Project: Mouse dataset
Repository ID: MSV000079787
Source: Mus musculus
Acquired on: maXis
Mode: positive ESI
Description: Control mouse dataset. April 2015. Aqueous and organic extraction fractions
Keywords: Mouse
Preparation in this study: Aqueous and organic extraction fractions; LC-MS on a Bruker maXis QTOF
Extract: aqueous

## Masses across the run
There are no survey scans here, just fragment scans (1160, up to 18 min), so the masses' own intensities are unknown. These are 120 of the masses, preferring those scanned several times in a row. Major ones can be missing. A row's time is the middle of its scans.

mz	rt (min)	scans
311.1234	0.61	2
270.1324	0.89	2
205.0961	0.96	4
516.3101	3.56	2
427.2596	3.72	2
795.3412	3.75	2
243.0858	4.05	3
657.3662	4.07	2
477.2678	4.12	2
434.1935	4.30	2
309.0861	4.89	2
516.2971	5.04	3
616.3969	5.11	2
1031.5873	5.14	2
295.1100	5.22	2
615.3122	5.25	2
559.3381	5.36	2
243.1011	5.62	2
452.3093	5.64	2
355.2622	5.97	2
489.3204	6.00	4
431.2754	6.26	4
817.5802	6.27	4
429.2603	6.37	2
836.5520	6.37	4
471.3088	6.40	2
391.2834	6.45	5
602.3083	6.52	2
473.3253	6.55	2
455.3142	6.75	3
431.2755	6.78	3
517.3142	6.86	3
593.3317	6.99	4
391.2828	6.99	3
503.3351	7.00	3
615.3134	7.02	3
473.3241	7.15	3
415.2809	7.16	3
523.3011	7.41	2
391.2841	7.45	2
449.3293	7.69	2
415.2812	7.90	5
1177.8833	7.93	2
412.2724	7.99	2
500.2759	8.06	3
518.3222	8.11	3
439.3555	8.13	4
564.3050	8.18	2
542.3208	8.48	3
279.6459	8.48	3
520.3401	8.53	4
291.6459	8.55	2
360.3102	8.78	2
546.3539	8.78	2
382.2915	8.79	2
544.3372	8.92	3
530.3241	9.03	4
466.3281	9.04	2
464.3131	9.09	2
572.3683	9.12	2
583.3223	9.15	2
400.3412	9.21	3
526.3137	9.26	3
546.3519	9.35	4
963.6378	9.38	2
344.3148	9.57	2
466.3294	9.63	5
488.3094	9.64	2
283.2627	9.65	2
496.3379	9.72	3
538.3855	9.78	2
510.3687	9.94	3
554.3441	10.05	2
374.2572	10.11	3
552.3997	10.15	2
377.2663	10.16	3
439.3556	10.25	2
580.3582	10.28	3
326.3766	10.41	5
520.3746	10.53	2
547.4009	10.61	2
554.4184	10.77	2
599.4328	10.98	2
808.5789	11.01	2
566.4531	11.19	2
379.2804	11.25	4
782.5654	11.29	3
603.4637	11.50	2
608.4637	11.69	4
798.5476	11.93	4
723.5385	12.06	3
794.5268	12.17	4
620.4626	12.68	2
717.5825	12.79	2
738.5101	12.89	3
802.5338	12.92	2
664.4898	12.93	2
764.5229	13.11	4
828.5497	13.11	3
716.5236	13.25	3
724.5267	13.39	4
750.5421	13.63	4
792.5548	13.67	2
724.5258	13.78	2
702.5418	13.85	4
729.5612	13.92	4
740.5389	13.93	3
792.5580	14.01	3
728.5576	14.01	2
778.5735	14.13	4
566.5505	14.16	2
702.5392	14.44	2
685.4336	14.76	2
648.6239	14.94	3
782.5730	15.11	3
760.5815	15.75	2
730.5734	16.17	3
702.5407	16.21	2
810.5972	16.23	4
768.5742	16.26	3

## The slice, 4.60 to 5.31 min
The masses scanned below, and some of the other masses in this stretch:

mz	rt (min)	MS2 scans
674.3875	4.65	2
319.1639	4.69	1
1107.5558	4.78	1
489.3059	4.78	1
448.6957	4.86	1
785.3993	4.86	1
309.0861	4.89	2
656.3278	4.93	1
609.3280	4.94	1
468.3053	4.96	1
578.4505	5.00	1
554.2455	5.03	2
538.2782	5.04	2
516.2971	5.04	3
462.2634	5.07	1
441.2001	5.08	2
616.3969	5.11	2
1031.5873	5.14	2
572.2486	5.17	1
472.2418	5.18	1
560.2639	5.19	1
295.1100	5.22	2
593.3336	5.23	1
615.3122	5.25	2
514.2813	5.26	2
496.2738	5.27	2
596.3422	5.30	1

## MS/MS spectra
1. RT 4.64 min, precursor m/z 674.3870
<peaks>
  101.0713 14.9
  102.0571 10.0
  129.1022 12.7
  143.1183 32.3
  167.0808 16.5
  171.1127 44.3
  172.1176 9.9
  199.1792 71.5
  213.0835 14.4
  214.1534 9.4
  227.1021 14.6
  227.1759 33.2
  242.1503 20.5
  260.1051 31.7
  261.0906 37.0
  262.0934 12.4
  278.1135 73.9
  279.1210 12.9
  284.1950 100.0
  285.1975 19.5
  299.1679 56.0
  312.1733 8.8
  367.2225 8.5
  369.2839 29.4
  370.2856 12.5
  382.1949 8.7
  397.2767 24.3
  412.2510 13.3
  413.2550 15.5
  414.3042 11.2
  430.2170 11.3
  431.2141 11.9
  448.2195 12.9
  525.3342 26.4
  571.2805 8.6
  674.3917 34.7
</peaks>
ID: Small ions: 143.1183 C7H15N2O+, 129.1022 C6H13N2O+, 101.0713 C4H9N2O+.

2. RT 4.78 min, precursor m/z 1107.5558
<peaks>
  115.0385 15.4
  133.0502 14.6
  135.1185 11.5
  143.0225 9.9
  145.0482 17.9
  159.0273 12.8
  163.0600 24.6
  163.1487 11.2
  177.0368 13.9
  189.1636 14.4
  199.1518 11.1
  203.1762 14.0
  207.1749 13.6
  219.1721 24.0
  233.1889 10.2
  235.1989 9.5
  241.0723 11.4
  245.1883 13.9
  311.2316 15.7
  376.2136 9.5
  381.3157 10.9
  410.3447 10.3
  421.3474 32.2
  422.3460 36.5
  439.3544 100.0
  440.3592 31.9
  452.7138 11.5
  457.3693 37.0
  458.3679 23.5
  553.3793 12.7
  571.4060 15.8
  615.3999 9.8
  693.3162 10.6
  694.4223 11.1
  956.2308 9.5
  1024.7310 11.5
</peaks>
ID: [M+H]+ of C53H86O24; a weak lead is Soyasaponin A2, CC1(C)CC2C3=CCC4C5(C)CCC(OC6OC(C(=O)O)C(O)C(O)C6OC6OC(CO)C(O)C(O)C6O)C(C)(CO)C5CCC4(C)C3(C)CCC2(C)C(OC2OCC(O)C(OC3OC(CO)C(O)C(O)C3O)C2O)C1O or something close to it. Confidence 0.53.
Fragment ions:
694.4223 = C38H62O11+•
693.3162 = C28H53O19+
457.3693 = C30H49O3+
439.3544 = C30H47O2+
421.3474 = C30H45O+
381.3157 = C27H41O+
245.1883 = C17H25O+
233.1889 = C16H25O+
207.1749 = C14H23O+
189.1636 = C14H21+
163.1487 = C12H19+
163.0600 = C6H11O5+
145.0482 = C6H9O4+
133.0502 = C5H9O4+
115.0385 = C5H7O3+

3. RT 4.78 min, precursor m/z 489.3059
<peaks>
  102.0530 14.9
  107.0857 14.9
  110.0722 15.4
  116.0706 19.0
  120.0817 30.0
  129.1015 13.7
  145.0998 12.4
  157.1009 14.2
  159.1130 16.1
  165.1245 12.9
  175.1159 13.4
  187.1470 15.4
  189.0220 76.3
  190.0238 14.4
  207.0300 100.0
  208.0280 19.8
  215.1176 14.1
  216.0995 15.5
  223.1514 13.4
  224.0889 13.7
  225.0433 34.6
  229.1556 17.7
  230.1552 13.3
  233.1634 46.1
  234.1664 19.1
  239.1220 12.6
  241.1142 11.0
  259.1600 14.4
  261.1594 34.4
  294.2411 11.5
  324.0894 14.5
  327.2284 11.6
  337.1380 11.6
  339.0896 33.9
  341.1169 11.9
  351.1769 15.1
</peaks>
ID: Best ion formula, uncertain: C26H41N4O5+. A better scan would help confirm this. Confidence 0.73.
Fragment ions:
351.1769 = C17H25N3O5+•
327.2284 = C17H31N2O4+ (loss of C9H10N2O)
294.2411 = C18H32NO2+ (loss of C8H9N3O3)
261.1594 = C15H21N2O2+
233.1634 = C14H21N2O+
229.1556 = C11H21N2O3+
224.0889 = C9H12N4O3+•
215.1176 = C13H15N2O+
187.1470 = C14H19+
159.1130 = C7H15N2O2+
157.1009 = C12H13+
145.0998 = C11H13+
129.1015 = C6H13N2O+
116.0706 = C5H10NO2+
107.0857 = C8H11+

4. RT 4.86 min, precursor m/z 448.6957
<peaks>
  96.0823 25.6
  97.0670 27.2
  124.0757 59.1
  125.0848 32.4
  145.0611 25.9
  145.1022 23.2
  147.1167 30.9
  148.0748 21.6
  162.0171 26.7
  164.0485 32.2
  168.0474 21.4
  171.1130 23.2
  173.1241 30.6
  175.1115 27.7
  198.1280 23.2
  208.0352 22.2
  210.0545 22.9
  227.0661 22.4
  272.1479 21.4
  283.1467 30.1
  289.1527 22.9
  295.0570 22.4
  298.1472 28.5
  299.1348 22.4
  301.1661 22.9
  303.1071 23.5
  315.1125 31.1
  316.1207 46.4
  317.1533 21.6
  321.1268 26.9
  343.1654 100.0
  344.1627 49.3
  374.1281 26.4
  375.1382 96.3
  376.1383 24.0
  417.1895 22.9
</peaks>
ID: Small ions: 147.1167 C11H15+, 124.0757 C7H10NO+.

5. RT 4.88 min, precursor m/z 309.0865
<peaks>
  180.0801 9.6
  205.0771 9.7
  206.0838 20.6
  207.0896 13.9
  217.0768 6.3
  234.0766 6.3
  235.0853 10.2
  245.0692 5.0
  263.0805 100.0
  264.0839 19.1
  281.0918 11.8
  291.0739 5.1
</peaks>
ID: [M+H]+ of C17H12N2O4, probably Flazin, O=C(O)c1cc2c([nH]c3ccccc32)c(-c2ccc(CO)o2)n1. Confidence 0.80. Class: Harmala alkaloids.
Chance of each structure for C17H12N2O4 [M+H]+:
0.80 Flazin, O=C(O)c1cc2c([nH]c3ccccc32)c(-c2ccc(CO)o2)n1
0.20 something else
Fragment ions:
291.0739 = C17H11N2O3+ (loss of H2O)
281.0918 = C16H13N2O3+ (loss of CO)
263.0805 = C16H11N2O2+ (loss of CH2O2)
245.0692 = C16H9N2O+ (loss of CH2O2 + H2O)
235.0853 = C15H11N2O+ (loss of C2H2O3)
217.0768 = C15H9N2+ (loss of C2H4O4)
206.0838 = C14H10N2+•
180.0801 = C13H10N+ (loss of C4H3NO4)

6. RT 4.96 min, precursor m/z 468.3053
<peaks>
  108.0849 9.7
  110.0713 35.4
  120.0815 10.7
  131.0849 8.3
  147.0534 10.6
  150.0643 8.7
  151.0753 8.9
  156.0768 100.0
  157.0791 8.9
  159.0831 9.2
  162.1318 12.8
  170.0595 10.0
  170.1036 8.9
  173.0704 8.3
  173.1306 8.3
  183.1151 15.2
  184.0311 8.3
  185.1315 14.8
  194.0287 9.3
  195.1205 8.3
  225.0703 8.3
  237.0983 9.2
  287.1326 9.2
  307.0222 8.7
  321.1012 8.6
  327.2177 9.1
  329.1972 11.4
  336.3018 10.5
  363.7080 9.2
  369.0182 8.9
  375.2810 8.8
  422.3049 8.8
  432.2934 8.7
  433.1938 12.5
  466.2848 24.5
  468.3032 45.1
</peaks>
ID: Small ions: 131.0849 C10H11+, 120.0815 C8H10N+.

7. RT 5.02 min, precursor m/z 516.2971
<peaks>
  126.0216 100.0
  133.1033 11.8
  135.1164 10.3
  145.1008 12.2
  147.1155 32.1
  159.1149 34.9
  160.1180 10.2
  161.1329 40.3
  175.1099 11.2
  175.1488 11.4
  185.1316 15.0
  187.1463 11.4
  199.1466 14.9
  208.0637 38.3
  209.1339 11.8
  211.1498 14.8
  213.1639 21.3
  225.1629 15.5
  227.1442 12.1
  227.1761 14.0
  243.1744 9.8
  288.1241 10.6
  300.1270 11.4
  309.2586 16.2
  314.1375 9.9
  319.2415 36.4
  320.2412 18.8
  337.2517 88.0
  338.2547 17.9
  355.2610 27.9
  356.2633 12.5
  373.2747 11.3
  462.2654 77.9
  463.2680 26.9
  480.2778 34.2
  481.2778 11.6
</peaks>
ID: Likely formula C26H45NO7S ([M+H]+, ion C26H46NO7S+). Confidence 0.98. Class: Steroids and steroid derivatives.
Fragment ions:
480.2778 = C26H42NO5S+ (loss of 2 H2O)
462.2654 = C26H40NO4S+ (loss of 3 H2O)
355.2610 = C24H35O2+
337.2517 = C24H33O+
319.2415 = C24H31+
300.1270 = C14H22NO4S+
288.1241 = C13H22NO4S+
243.1744 = C17H23O+
225.1629 = C17H21+
213.1639 = C16H21+
211.1498 = C13H23S+
208.0637 = C7H14NO4S+
199.1466 = C15H19+
185.1316 = C14H17+
175.1488 = C13H19+
161.1329 = C12H17+
147.1155 = C11H15+
145.1008 = C11H13+
135.1164 = C10H15+
133.1033 = C7H17S+
126.0216 = C2H8NO3S+

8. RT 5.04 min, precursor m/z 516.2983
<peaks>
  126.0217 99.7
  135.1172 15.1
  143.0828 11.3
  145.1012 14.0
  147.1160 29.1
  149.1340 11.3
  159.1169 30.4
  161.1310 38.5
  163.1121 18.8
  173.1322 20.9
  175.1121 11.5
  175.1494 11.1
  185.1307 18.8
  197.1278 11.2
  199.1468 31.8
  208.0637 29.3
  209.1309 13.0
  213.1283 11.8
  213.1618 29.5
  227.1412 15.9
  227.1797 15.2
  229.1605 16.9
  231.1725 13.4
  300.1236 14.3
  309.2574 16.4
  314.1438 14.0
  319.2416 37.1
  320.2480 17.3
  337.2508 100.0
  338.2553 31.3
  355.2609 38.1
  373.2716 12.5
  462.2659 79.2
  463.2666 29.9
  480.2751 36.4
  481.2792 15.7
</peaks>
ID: Likely formula C26H45NO7S ([M+H]+, ion C26H46NO7S+). Confidence 0.98. Class: Steroids and steroid derivatives.
Fragment ions:
480.2751 = C26H42NO5S+ (loss of 2 H2O)
462.2659 = C26H40NO4S+ (loss of 3 H2O)
373.2716 = C24H37O3+
355.2609 = C24H35O2+
337.2508 = C24H33O+
320.2480 = C24H32+•
319.2416 = C24H31+
309.2574 = C23H33+
231.1725 = C16H23O+
229.1605 = C13H25OS+
227.1797 = C17H23+
227.1412 = C16H19O+
209.1309 = C16H17+
208.0637 = C7H14NO4S+
199.1468 = C15H19+
175.1121 = C12H15O+
173.1322 = C13H17+
163.1121 = C11H15O+
161.1310 = C12H17+
159.1169 = C12H15+
147.1160 = C11H15+
145.1012 = C11H13+
135.1172 = C10H15+
126.0217 = C2H8NO3S+

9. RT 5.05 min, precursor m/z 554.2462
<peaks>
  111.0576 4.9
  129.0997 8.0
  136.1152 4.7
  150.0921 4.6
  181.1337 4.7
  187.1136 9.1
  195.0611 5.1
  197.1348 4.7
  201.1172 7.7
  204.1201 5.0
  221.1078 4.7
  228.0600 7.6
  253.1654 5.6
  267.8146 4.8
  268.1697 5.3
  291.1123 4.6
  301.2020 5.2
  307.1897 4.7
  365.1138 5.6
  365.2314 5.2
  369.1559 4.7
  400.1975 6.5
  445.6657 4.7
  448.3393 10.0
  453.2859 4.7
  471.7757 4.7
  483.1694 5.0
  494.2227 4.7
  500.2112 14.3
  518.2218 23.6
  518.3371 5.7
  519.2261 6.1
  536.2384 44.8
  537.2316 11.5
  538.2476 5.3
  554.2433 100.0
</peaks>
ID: Neutral losses: C2H4O2 to 494.2227. Ranked ion formulas (unconfirmed): C27H35F3N3O6+ 0.11.

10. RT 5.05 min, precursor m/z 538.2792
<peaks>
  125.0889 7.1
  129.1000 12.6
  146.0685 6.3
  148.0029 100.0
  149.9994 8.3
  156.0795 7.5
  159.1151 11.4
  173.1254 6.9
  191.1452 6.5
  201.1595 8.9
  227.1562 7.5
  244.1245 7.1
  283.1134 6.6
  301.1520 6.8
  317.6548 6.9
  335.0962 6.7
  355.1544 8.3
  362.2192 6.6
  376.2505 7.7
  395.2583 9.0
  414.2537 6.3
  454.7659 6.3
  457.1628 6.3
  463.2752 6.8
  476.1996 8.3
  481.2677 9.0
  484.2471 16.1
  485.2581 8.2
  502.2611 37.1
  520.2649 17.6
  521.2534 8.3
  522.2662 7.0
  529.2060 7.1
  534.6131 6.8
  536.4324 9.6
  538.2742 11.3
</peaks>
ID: Elutes with scan 7, and the two masses fit one molecule, C26H45NO7S, as [M+H]+ there and [M+Na]+ here. That would make the ion C26H45NNaO7S+.
Chance of each structure for C26H45NO7S [M+Na]+:
0.09 taurohyocholic acid, CC(CCC(=O)NCCS(=O)(=O)O)C1CCC2C3C(O)C(O)C4CC(O)CCC4(C)C3CCC12C
0.03 CC(CCC(=O)NCCS(=O)(=O)O)C1CCC2C3(O)CCC4CC(O)CCC4(C)C3CC(O)C12C
0.88 something else
Fragment ions:
538.2742 = precursor
521.2534 = C26H42NaO7S+ (loss of NH3)
485.2581 = C25H41O7S+ (loss of CH4NNa)
376.2505 = C19H38NO4S+ (loss of C7H7NaO3)
191.1452 = C10H23OS+
156.0795 = C11H10N+
149.9994 = C7H4NOS+

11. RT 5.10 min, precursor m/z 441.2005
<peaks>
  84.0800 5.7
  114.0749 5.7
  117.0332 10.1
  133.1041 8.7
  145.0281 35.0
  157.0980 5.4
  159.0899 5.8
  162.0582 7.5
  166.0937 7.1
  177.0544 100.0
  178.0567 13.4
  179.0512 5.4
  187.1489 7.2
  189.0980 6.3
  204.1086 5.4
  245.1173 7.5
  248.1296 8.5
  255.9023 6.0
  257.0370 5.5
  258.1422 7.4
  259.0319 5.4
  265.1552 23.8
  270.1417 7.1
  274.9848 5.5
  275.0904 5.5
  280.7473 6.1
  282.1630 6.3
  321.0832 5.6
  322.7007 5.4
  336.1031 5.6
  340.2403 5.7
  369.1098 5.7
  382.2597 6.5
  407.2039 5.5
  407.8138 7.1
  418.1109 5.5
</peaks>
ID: Tentatively Diferuloyl putrescine, COc1cc(C=CC(=O)NCCCCNC(=O)C=Cc2ccc(O)c(OC)c2)ccc1O (C24H28N2O6, [M+H]+). Confidence 0.55. Class: Cinnamic acids and derivatives.
Chance of each structure for C24H28N2O6 [M+H]+:
0.55 Diferuloyl putrescine, COc1cc(C=CC(=O)NCCCCNC(=O)C=Cc2ccc(O)c(OC)c2)ccc1O
0.05 COc1cc(C=CC(=O)N(CCCCN)C(=O)C=Cc2ccc(O)c(OC)c2)ccc1O
0.40 something else
Fragment ions:
275.0904 = C15H15O5+ (loss of C9H14N2O)
265.1552 = C14H21N2O3+ (loss of C10H8O3)
245.1173 = C15H17O3+ (loss of C9H12N2O3)
177.0544 = C10H9O3+
145.0281 = C9H5O2+
117.0332 = C8H5O+
84.0800 = C5H10N+

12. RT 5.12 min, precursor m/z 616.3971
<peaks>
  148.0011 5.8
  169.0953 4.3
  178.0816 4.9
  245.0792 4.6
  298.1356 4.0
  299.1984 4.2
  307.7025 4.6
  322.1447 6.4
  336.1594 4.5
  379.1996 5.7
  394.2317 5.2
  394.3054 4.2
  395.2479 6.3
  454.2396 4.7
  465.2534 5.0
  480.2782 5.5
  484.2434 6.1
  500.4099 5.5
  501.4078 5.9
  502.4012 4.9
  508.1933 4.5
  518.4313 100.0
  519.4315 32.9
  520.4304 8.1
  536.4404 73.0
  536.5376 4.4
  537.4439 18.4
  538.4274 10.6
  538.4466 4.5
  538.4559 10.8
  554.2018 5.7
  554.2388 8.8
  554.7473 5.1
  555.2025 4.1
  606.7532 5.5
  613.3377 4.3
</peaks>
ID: Likely formula C31H57N3O7S ([M+H]+, ion C31H58N3O7S+). A better scan would help confirm this. Confidence 0.81.
Chance of each structure for C31H57N3O7S [M+H]+:
0.06 CC(CCC(=O)NCCCCNCCCN)C1CCC2C3C(O)CC4CC(OS(=O)(=O)O)CCC4(C)C3CC(O)C12C (in silico)
0.06 CC(CCC(=O)NCCCNCCCCN)C1CCC2C3C(O)CC4CC(OS(=O)(=O)O)CCC4(C)C3CC(O)C12C (in silico)
0.88 something else
Fragment ions:
536.4404 = C31H58N3O4+ (loss of SO3)
518.4313 = C31H56N3O3+ (loss of H2O4S)
501.4078 = C28H57N2O3S+ (loss of C3HNO4)
500.4099 = C29H58NO3S+ (loss of C2N2O4)
394.3054 = C22H40N3O3+
394.2317 = C20H32N3O5+
298.1356 = C17H20N3S+
178.0816 = C5H12N3O4+

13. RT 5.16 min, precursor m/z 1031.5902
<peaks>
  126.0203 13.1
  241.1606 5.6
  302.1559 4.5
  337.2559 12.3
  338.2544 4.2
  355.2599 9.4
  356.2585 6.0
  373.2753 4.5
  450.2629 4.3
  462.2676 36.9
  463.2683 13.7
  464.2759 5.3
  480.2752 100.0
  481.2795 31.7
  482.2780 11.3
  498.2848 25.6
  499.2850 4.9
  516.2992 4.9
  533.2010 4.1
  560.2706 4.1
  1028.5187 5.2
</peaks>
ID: The ion is C52H91N2O14S2+. Confidence 1.00. Class: Steroids and steroid derivatives.
Fragment ions:
450.2629 = C28H36NO4+
373.2753 = C21H41O3S+
338.2544 = C16H36NO6+
302.1559 = C18H24NOS+
241.1606 = C14H25OS+

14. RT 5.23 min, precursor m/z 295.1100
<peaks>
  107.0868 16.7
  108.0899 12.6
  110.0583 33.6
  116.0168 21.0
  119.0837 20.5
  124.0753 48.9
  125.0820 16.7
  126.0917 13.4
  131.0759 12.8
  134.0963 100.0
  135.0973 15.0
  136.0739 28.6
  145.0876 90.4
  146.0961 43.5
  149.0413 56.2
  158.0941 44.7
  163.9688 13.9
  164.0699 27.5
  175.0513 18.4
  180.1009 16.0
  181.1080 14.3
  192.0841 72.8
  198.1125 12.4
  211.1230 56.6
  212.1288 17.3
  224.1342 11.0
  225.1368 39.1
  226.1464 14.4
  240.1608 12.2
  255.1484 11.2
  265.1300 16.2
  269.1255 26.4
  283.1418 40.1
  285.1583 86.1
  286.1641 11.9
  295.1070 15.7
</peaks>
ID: Likely formula C14H18N2O3S ([M+H]+, ion C14H19N2O3S+). A better scan would help confirm this. Confidence 0.91.
Fragment ions:
295.1070 = precursor
211.1230 = C14H15N2+
198.1125 = C10H16NO3+ (loss of C4H3NS)
192.0841 = C11H14NS+ (loss of C3H5NO3)
180.1009 = C10H14NO2+ (loss of C4H5NOS)
164.0699 = C9H10NO2+ (loss of C5H9NOS)
149.0413 = C9H9S+ (loss of C5H10N2O3)
146.0961 = C10H12N+ (loss of C4H7NO3S)
145.0876 = C10H11N+•
134.0963 = C9H12N+ (loss of C5H7NO3S)
126.0917 = C7H12NO+ (loss of C7H7NO2S)
124.0753 = C7H10NO+ (loss of C7H9NO2S)
116.0168 = C4H6NOS+ (loss of C10H13NO2)

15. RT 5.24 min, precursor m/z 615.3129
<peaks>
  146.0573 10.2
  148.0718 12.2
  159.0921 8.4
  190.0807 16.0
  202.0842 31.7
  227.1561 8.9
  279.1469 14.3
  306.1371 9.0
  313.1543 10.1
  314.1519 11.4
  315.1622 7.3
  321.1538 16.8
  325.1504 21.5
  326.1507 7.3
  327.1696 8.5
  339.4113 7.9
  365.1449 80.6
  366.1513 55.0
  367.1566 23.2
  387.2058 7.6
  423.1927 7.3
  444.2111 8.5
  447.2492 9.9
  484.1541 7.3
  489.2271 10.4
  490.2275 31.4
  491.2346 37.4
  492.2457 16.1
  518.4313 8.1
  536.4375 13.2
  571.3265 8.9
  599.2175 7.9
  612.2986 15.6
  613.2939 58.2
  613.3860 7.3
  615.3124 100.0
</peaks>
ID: Tentatively Urobilinogen, CCC1=C(C)C(Cc2[nH]c(Cc3[nH]c(CC4NC(=O)C(C)=C4CC)c(C)c3CCC(=O)O)c(CCC(=O)O)c2C)NC1=O (C33H44N4O6, [M+Na]+). Confidence 0.58. Class: Tetrapyrroles and derivatives.
Chance of each structure for C33H44N4O6 [M+Na]+:
0.58 Urobilinogen, CCC1=C(C)C(Cc2[nH]c(Cc3[nH]c(CC4NC(=O)C(C)=C4CC)c(C)c3CCC(=O)O)c(CCC(=O)O)c2C)NC1=O
0.05 CCC1=C(C)C(Cc2[nH]c(Cc3[nH]c(CC4NC(=O)C(CC)=C4C)c(C)c3CCC(=O)O)c(CCC(=O)O)c2C)NC1=O
0.37 something else
Fragment ions:
615.3124 = precursor
571.3265 = C32H44N4NaO4+ (loss of CO2)
491.2346 = C32H31N2O3+
490.2275 = C26H33N3NaO5+ (loss of C7H11NO)
315.1622 = C11H24N4NaO5+
202.0842 = C10H13NNaO2+
190.0807 = C6H12N3O4+
159.0921 = C10H11N2+
148.0718 = C4H10N3O3+
146.0573 = C7H9NNaO+

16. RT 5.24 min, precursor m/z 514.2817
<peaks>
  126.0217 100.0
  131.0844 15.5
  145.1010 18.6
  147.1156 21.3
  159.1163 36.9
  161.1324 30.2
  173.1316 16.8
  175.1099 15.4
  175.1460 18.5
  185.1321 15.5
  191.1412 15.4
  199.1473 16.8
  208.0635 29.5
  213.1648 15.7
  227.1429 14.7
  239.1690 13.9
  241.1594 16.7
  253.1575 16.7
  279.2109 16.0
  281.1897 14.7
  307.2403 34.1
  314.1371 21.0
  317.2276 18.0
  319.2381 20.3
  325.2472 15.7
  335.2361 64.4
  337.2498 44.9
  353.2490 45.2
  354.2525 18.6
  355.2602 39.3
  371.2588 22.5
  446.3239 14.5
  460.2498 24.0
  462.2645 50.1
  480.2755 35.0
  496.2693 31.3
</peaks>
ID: Likely formula C26H43NO7S ([M+H]+, ion C26H44NO7S+). Confidence 0.82. Class: Steroids and steroid derivatives.
Chance of each structure for C26H43NO7S [M+H]+:
0.13 CC(CCC(=O)NCCS(=O)(=O)O)C1CCC2C3C(=O)C(O)C4CC(O)CCC4(C)C3CCC12C (in silico)
0.06 CC(CCC(=O)NCCS(=O)(=O)O)C1CCC2C3C(OO)C=C4CC(O)CCC4(C)C3CCC12C (in silico)
0.81 something else
Fragment ions:
496.2693 = C26H42NO6S+ (loss of H2O)
460.2498 = C26H38NO4S+ (loss of 3 H2O)
355.2602 = C24H35O2+
353.2490 = C21H37O2S+ (loss of C5H7NO5)
337.2498 = C24H33O+
335.2361 = C24H31O+
307.2403 = C23H31+
281.1897 = C20H25O+
279.2109 = C21H27+
253.1575 = C18H21O+
241.1594 = C17H21O+
227.1429 = C16H19O+
208.0635 = C7H14NO4S+
199.1473 = C15H19+
185.1321 = C14H17+
173.1316 = C13H17+
161.1324 = C12H17+
159.1163 = C12H15+
147.1156 = C11H15+
145.1010 = C11H13+
131.0844 = C10H11+
126.0217 = C2H8NO3S+

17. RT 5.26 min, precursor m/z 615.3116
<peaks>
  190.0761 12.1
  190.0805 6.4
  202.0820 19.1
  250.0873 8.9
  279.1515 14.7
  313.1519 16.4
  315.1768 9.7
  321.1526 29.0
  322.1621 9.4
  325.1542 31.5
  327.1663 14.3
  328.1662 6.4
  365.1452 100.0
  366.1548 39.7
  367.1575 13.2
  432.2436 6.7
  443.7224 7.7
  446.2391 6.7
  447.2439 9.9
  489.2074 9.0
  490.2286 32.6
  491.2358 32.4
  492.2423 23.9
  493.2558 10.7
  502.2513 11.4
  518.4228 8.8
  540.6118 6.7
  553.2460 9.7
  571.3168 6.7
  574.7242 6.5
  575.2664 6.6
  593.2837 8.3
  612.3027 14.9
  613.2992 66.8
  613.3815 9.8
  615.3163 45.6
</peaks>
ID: Tentatively Urobilinogen, CCC1=C(C)C(Cc2[nH]c(Cc3[nH]c(CC4NC(=O)C(C)=C4CC)c(C)c3CCC(=O)O)c(CCC(=O)O)c2C)NC1=O (C33H44N4O6, [M+Na]+). Confidence 0.58. Class: Tetrapyrroles and derivatives.
Chance of each structure for C33H44N4O6 [M+Na]+:
0.58 Urobilinogen, CCC1=C(C)C(Cc2[nH]c(Cc3[nH]c(CC4NC(=O)C(C)=C4CC)c(C)c3CCC(=O)O)c(CCC(=O)O)c2C)NC1=O
0.05 CCC1=C(C)C(Cc2[nH]c(Cc3[nH]c(CC4NC(=O)C(CC)=C4C)c(C)c3CCC(=O)O)c(CCC(=O)O)c2C)NC1=O
0.37 something else
Fragment ions:
615.3163 = precursor
502.2513 = C27H35N4NaO4+•
492.2423 = C32H32N2O3+•
491.2358 = C26H34N3NaO5+•
490.2286 = C26H33N3NaO5+ (loss of C7H11NO)
489.2074 = C25H30N4NaO5+ (loss of C8H14O)
446.2391 = C25H33N3NaO3+ (loss of C8H11NO3)
321.1526 = C13H22N4NaO4+
202.0820 = C7H12N3O4+
190.0761 = C15H10+•

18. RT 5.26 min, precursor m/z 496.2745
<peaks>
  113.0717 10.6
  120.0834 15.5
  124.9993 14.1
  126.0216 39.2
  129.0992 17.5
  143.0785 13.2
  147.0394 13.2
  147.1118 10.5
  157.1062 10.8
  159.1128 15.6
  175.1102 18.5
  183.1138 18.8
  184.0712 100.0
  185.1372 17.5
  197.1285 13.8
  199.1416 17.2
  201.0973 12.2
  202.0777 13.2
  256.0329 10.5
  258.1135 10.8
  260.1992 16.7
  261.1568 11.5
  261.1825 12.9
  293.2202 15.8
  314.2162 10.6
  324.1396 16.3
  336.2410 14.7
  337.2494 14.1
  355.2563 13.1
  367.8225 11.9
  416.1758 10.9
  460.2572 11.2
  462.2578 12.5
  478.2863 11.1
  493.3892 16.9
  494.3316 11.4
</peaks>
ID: Appears at about the same time as scan 16, and together they fit one molecule, C26H43NO7S, as [M+H]+ there and [M+H-H2O]+ here. From this scan alone: Neutral losses: C2H8NO4P to 355.2563. Small ions: 147.1118 C6H15N2O2+.

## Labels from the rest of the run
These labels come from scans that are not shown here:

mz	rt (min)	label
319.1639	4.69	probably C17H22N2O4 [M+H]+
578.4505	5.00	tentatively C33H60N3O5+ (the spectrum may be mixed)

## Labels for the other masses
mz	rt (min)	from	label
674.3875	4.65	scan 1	unassigned
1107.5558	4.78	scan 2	tentatively Soyasaponin A2 or an isomer, C53H86O24 [M+H]+
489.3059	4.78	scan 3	tentatively C26H41N4O5+
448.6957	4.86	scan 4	unassigned
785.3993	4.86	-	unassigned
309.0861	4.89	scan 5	likely Flazin, C17H12N2O4 [M+H]+
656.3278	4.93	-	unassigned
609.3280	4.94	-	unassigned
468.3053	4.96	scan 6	unassigned
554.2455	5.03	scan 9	unassigned
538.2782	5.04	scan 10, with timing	probably [M+Na]+ of the molecule that gives 516.2971 (C26H45NO7S)
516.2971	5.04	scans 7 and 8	probably C26H45NO7S [M+H]+
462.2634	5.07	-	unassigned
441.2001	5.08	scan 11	tentatively Diferuloyl putrescine, C24H28N2O6 [M+H]+
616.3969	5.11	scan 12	probably C31H57N3O7S [M+H]+
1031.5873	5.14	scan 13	C52H91N2O14S2+
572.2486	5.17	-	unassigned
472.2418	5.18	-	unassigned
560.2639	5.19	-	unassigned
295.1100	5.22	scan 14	probably C14H18N2O3S [M+H]+
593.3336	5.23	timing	probably [M+H]+ of the molecule that gives 615.3122 (tentatively Urobilinogen)
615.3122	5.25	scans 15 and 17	tentatively Urobilinogen, C33H44N4O6 [M+Na]+
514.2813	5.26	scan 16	probably C26H43NO7S [M+H]+
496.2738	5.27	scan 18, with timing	probably [M+H-H2O]+ of the molecule that gives 514.2813 (C26H43NO7S)
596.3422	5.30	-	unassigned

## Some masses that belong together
- At 5.04 min, 2 masses probably come from one molecule, C26H45NO7S: 516.2971 [M+H]+ and 538.2782 [M+Na]+.
- At 5.25 min, 2 masses probably come from one molecule, tentatively Urobilinogen (C33H44N4O6): 615.3122 [M+Na]+ and 593.3336 [M+H]+.
- At 5.26 min, 2 masses probably come from one molecule, C26H43NO7S: 514.2813 [M+H]+ and 496.2738 [M+H-H2O]+.